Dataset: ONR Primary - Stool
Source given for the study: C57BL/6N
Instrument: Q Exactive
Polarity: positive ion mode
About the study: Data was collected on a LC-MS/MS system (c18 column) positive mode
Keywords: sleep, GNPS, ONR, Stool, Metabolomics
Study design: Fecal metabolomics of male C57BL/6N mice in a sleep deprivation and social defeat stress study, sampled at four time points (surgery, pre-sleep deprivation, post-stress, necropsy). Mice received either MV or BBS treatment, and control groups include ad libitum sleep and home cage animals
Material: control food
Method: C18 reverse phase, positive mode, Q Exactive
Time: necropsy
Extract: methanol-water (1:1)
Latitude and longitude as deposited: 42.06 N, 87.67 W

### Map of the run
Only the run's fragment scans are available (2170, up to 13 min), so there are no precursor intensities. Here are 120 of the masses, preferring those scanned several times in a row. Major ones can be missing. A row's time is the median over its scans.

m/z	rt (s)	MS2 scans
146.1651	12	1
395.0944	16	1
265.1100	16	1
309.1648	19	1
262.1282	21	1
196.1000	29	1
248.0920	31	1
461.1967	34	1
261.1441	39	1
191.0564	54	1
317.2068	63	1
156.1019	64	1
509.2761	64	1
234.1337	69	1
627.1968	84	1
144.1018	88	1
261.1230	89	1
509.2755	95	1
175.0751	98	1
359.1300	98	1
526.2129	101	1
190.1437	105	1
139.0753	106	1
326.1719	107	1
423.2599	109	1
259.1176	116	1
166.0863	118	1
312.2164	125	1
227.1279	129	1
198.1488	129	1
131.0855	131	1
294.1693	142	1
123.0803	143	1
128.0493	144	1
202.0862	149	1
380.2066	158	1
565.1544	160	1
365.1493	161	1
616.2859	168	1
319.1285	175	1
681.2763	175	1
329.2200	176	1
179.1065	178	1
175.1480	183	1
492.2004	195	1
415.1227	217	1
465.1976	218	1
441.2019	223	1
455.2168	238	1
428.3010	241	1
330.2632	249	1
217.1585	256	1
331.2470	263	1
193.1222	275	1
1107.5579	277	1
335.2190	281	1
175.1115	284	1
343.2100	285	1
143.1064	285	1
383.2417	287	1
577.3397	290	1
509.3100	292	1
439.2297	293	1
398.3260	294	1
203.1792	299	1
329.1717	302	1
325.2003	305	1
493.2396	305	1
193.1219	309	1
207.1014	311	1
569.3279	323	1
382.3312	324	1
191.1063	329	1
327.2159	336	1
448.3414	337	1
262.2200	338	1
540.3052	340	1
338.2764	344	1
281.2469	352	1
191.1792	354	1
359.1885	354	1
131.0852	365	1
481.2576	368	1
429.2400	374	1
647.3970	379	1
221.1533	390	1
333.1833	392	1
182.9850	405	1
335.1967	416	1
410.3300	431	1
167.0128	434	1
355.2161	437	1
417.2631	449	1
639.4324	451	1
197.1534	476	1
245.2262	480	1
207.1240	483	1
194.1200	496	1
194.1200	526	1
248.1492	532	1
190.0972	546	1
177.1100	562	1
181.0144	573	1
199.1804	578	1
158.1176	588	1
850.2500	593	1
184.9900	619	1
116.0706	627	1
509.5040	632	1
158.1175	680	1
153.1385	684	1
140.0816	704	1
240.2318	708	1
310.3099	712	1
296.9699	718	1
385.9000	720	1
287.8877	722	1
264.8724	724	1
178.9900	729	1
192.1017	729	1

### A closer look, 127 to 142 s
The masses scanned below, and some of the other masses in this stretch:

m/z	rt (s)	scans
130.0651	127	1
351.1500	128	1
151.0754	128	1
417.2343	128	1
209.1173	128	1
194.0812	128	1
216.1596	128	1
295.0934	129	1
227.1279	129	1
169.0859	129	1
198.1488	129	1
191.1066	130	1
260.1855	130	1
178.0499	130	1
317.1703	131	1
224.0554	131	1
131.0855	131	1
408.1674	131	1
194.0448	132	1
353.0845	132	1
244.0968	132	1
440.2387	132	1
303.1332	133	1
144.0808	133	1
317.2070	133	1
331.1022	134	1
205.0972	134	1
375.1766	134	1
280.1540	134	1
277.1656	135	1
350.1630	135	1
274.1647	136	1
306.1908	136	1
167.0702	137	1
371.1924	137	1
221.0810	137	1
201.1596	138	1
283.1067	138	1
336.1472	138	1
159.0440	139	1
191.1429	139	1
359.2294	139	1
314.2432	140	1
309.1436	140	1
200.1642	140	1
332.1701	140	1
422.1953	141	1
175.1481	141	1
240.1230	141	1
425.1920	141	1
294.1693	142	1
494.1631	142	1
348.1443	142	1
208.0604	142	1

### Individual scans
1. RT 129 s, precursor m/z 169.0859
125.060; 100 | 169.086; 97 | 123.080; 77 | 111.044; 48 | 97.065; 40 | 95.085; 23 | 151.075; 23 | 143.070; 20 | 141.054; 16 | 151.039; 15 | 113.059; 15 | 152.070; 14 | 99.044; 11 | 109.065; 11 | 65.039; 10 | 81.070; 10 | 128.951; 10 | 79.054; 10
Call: The ion is C9H13O3+. Estimated probability 0.99.

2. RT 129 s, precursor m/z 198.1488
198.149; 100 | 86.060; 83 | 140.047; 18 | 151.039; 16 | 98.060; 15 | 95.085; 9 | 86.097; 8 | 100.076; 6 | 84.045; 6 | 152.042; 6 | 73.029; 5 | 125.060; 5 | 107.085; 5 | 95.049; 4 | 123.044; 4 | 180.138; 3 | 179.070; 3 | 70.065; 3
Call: The ion is C11H20NO2+. Estimated probability 0.93.

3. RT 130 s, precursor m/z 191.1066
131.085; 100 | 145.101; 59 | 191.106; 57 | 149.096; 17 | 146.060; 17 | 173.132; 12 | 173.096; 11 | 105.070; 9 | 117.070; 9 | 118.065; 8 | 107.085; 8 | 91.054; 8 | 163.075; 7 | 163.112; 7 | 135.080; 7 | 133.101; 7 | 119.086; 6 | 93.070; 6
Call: The ion is C12H15O2+. Possibly formed in the source. Estimated probability 1.00.

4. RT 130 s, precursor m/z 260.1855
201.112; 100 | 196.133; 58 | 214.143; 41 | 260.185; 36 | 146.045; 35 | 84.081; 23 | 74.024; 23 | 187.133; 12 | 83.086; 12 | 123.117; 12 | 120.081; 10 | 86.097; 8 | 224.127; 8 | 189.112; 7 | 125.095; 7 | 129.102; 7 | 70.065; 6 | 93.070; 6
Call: The ion is C13H26NO4+. Estimated probability 0.96.

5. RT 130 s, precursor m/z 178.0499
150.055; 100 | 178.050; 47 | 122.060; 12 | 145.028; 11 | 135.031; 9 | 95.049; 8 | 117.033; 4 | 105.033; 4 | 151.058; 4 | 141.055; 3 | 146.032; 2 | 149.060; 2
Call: Likely formula C9H7NO3 ([M+H]+, ion C9H8NO3+). Estimated probability 0.82.
Possible structures for C9H7NO3 [M+H]+ (probability): 5-Methoxyisatin, COc1ccc2c(c1)C(=O)C(=O)N2, p=0.18 | none of these, p=0.82

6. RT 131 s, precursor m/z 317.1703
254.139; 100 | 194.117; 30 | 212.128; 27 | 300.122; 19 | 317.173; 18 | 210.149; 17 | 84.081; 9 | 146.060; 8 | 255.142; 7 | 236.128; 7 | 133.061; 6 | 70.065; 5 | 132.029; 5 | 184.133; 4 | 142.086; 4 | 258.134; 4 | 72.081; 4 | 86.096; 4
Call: Likely formula C14H24N2O6 ([M+H]+, ion C14H25N2O6+). Estimated probability 0.94.

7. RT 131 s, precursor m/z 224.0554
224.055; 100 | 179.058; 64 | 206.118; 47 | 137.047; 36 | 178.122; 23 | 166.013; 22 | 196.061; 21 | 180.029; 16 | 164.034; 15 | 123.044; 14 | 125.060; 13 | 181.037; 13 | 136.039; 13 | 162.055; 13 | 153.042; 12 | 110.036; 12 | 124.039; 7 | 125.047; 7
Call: The ion is C10H10NO5+. Estimated probability 1.00.

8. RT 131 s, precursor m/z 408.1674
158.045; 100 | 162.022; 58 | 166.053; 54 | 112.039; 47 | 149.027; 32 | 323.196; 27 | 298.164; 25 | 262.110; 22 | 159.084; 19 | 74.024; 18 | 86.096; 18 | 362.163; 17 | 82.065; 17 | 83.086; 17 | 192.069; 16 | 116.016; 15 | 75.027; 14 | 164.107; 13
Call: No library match. Candidate ion formulas, none certain: C17H30NO8S+ 0.36. Losses from the precursor: CH2O2 to 362.163, C6H10O4 to 262.110. Low-mass fragments fit 158.045 C6H8NO4+, 112.039 C5H6NO2+, 86.096 C5H12N+, 82.065 C5H8N+, 74.024 C2H4NO2+. Often a marker: 86.096 (leucine or isoleucine immonium); isomers are possible.

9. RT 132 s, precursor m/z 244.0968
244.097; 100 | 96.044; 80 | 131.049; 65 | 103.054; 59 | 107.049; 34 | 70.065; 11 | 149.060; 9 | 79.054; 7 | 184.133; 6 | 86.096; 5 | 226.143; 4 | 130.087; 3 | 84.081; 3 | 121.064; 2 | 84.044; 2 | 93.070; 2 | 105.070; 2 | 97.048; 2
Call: The ion is C14H14NO3+. Estimated probability 0.94. Likely class: Phenylpropanoic acids.

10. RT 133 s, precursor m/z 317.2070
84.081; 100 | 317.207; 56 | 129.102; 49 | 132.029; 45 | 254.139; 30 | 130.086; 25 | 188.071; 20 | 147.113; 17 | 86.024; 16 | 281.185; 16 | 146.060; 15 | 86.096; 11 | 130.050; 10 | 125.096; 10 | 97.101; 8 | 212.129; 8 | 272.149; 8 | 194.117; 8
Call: Likely formula C15H28N2O5 ([M+H]+, ion C15H29N2O5+). Estimated probability 0.92. Likely class: Carboxylic acids and derivatives.
Possible structures for C15H28N2O5 [M+H]+ (probability): 9-[[(1S)-5-amino-1-carboxypentyl]amino]-9-oxononanoic acid, NCCCCC(NC(=O)CCCCCCCC(=O)O)C(=O)O (in silico), p=0.17 | 9-[[(5S)-5-amino-5-carboxypentyl]amino]-9-oxononanoic acid, NC(CCCCNC(=O)CCCCCCCC(=O)O)C(=O)O, p=0.11 | none of these, p=0.72

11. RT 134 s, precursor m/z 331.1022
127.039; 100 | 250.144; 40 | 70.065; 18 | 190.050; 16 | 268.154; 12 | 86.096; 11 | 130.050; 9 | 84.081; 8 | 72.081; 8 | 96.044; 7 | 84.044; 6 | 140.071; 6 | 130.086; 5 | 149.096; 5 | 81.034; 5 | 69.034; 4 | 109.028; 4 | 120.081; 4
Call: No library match. No confident formula. Low-mass fragments fit 130.050 C5H8NO3+, 127.039 C6H7O3+, 86.096 C5H12N+, 84.081 C5H10N+, 70.065 C4H8N+. Often a marker: 70.065 (proline immonium); isomers are possible.

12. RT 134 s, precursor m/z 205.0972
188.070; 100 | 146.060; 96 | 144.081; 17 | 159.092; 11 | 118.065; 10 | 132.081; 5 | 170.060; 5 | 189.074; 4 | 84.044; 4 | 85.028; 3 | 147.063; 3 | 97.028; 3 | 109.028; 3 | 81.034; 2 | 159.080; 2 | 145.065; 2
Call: Neutral formula C11H12N2O2 ([M+H]+); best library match Tryptophan, SMILES NC(Cc1c[nH]c2ccccc12)C(=O)O. Could also be O=C(O)CNCc1c[nH]c2ccccc12.

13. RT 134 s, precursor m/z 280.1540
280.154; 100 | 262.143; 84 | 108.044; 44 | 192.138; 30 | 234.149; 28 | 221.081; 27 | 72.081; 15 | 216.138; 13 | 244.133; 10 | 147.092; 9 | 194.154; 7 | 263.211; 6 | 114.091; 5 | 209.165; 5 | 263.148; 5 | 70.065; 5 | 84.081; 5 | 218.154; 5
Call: The ion is C15H22NO4+. Estimated probability 1.00.

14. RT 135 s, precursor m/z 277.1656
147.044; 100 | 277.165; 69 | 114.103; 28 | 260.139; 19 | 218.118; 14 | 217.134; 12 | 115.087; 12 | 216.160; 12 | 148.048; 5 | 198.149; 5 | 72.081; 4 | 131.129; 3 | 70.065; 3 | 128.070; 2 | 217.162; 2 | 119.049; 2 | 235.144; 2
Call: Formula C14H20N4O2, ion [M+H]+. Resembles Coumaroyl agmatine (NC(N)=NCCCCNC(=O)C=Cc1ccc(O)cc1) but not peak for peak; possibly an isomer.

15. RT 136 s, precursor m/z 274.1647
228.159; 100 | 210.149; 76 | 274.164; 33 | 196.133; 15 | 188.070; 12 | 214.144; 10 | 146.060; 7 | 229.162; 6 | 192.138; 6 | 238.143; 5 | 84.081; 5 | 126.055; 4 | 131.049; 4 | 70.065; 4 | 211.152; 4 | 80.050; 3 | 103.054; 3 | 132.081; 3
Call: Likely formula C13H23NO5 ([M+H]+, ion C13H24NO5+). Estimated probability 0.99. Likely class: Carboxylic acids and derivatives.

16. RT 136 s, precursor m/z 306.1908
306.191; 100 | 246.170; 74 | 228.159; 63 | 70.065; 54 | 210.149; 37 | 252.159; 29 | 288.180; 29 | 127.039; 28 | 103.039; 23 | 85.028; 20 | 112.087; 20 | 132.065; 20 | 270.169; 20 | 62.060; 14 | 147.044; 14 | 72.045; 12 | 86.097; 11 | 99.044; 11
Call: Peaks explained: 288.180 C14H26NO5+, 252.159 C14H22NO3+, 246.170 C12H24NO4+, 228.159 C12H22NO3+, 210.149 C12H20NO2+, 70.065 C4H8N+. The ion is C14H28NO6+. Estimated probability 0.99.

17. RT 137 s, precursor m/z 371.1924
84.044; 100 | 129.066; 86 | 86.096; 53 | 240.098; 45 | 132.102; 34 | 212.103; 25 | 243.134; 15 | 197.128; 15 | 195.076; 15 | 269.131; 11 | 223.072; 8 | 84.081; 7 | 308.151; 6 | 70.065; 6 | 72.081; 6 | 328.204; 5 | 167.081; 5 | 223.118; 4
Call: Likely formula C16H26N4O6 ([M+H]+, ion C16H27N4O6+). Estimated probability 0.81.
Possible structures for C16H26N4O6 [M+H]+ (probability): CC(C)CC(NC(=O)C(CCC(N)=O)NC(=O)C1CCC(=O)N1)C(=O)O (in silico), p=0.09 | CCC(C)C(NC(=O)C(CCC(N)=O)NC(=O)C1CCC(=O)N1)C(=O)O (in silico), p=0.03 | none of these, p=0.88

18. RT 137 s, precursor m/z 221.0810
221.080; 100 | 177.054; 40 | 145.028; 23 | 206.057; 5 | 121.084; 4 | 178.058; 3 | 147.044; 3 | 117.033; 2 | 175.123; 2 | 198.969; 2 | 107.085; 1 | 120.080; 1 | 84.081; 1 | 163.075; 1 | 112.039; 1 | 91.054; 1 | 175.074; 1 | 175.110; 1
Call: The ion is C12H13O4+. Estimated probability 0.99. Likely class: Cinnamic acids and derivatives.

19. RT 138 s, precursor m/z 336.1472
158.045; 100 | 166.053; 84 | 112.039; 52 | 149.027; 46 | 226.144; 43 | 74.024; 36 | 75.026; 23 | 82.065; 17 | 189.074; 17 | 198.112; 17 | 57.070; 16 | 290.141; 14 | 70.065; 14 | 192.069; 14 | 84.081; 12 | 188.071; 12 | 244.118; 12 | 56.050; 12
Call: Best ion formula, uncertain: C14H26NO6S+. Estimated probability 0.70.

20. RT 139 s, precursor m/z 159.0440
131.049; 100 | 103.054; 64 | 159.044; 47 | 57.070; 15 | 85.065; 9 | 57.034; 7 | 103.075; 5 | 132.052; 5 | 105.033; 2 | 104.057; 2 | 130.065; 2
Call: The ion is C10H7O2+. Estimated probability 1.00.

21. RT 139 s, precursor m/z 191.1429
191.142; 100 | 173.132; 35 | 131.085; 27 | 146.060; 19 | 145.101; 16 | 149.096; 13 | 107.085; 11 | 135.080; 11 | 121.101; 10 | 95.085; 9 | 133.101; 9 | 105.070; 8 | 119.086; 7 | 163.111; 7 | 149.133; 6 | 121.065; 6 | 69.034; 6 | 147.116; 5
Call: The ion is C13H19O+. Estimated probability 1.00.

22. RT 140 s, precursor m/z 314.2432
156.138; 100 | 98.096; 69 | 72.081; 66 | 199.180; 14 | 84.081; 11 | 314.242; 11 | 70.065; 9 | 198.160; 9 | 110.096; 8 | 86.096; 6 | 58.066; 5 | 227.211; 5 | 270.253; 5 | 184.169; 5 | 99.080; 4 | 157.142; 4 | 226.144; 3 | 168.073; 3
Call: Fragment formulas: 199.180 C11H23N2O+, 156.138 C9H18NO+, 98.096 C6H12N+, 72.081 C4H10N+. Best ion formula, uncertain: C16H32N3O3+. Estimated probability 0.66.

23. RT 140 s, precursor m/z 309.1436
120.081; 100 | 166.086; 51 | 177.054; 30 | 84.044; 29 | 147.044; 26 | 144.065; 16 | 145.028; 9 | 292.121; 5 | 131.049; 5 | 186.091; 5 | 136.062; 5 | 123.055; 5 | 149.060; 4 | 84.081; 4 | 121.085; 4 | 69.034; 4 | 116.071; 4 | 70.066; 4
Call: Likely formula C15H20N2O5 ([M+H]+, ion C15H21N2O5+). Estimated probability 0.98. Likely class: Carboxylic acids and derivatives.
Possible structures for C15H20N2O5 [M+H]+ (probability): COC(=O)C(N)CCC(=O)NC(Cc1ccccc1)C(=O)O (in silico), p=0.15 | none of these, p=0.85

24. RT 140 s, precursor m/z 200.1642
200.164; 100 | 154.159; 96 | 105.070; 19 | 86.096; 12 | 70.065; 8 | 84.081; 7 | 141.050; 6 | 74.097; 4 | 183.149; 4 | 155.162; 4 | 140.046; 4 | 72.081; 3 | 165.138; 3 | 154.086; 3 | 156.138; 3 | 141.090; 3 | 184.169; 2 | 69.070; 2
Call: Peaks explained: 154.159 C10H20N+, 105.070 C8H9+, 86.096 C5H12N+. Likely formula C11H21NO2 ([M+H]+, ion C11H22NO2+). Estimated probability 0.89.

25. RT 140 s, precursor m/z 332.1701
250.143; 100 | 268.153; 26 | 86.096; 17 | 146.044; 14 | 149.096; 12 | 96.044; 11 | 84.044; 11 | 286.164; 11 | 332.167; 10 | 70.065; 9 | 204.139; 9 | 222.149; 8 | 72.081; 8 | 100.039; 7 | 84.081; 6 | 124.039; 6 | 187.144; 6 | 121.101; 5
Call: The ion is C15H26NO7+. Estimated probability 1.00. Likely class: Carboxylic acids and derivatives.

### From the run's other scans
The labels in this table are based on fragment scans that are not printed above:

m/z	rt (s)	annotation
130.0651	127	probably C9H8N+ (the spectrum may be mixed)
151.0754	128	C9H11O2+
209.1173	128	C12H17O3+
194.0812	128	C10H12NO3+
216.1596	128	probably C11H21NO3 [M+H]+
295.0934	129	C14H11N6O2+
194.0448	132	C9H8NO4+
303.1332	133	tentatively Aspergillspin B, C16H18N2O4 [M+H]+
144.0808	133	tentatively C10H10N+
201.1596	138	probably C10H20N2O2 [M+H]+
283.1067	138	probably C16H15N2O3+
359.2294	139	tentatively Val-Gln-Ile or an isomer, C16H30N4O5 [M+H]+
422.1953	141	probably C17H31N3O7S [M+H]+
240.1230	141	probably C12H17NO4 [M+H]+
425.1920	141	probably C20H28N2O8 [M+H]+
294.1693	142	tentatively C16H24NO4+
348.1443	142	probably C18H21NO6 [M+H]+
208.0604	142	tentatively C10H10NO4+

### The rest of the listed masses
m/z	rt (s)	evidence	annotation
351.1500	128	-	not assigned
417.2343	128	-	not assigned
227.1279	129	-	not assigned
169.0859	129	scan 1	C9H13O3+
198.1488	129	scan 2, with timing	probably [M+H-H2O]+ of the molecule that gives 216.1596 (C11H21NO3)
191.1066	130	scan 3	C12H15O2+
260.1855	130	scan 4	C13H26NO4+
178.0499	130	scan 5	probably C9H7NO3 [M+H]+
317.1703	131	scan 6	probably C14H24N2O6 [M+H]+
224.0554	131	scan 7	C10H10NO5+
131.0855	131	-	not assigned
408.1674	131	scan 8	not assigned
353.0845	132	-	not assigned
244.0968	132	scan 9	C14H14NO3+
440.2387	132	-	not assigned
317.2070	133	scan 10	probably C15H28N2O5 [M+H]+
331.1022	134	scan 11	not assigned
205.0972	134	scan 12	putatively Tryptophan or an isomer, C11H12N2O2 [M+H]+
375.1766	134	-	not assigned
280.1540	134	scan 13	C15H22NO4+
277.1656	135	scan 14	tentatively Coumaroyl agmatine or an isomer, C14H20N4O2 [M+H]+
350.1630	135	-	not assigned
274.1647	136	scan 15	probably C13H23NO5 [M+H]+
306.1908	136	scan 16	C14H28NO6+
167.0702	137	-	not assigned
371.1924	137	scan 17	probably C16H26N4O6 [M+H]+
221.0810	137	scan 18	C12H13O4+
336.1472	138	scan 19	tentatively C14H26NO6S+
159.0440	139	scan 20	C10H7O2+
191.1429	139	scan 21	C13H19O+
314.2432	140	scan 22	tentatively C16H32N3O3+
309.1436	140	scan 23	probably C15H20N2O5 [M+H]+
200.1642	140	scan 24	probably C11H21NO2 [M+H]+
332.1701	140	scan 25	C15H26NO7+
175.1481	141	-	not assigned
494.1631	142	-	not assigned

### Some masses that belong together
- At 128 s, 2 masses probably come from one molecule, C11H21NO3: 216.1596 [M+H]+ and 198.1488 [M+H-H2O]+.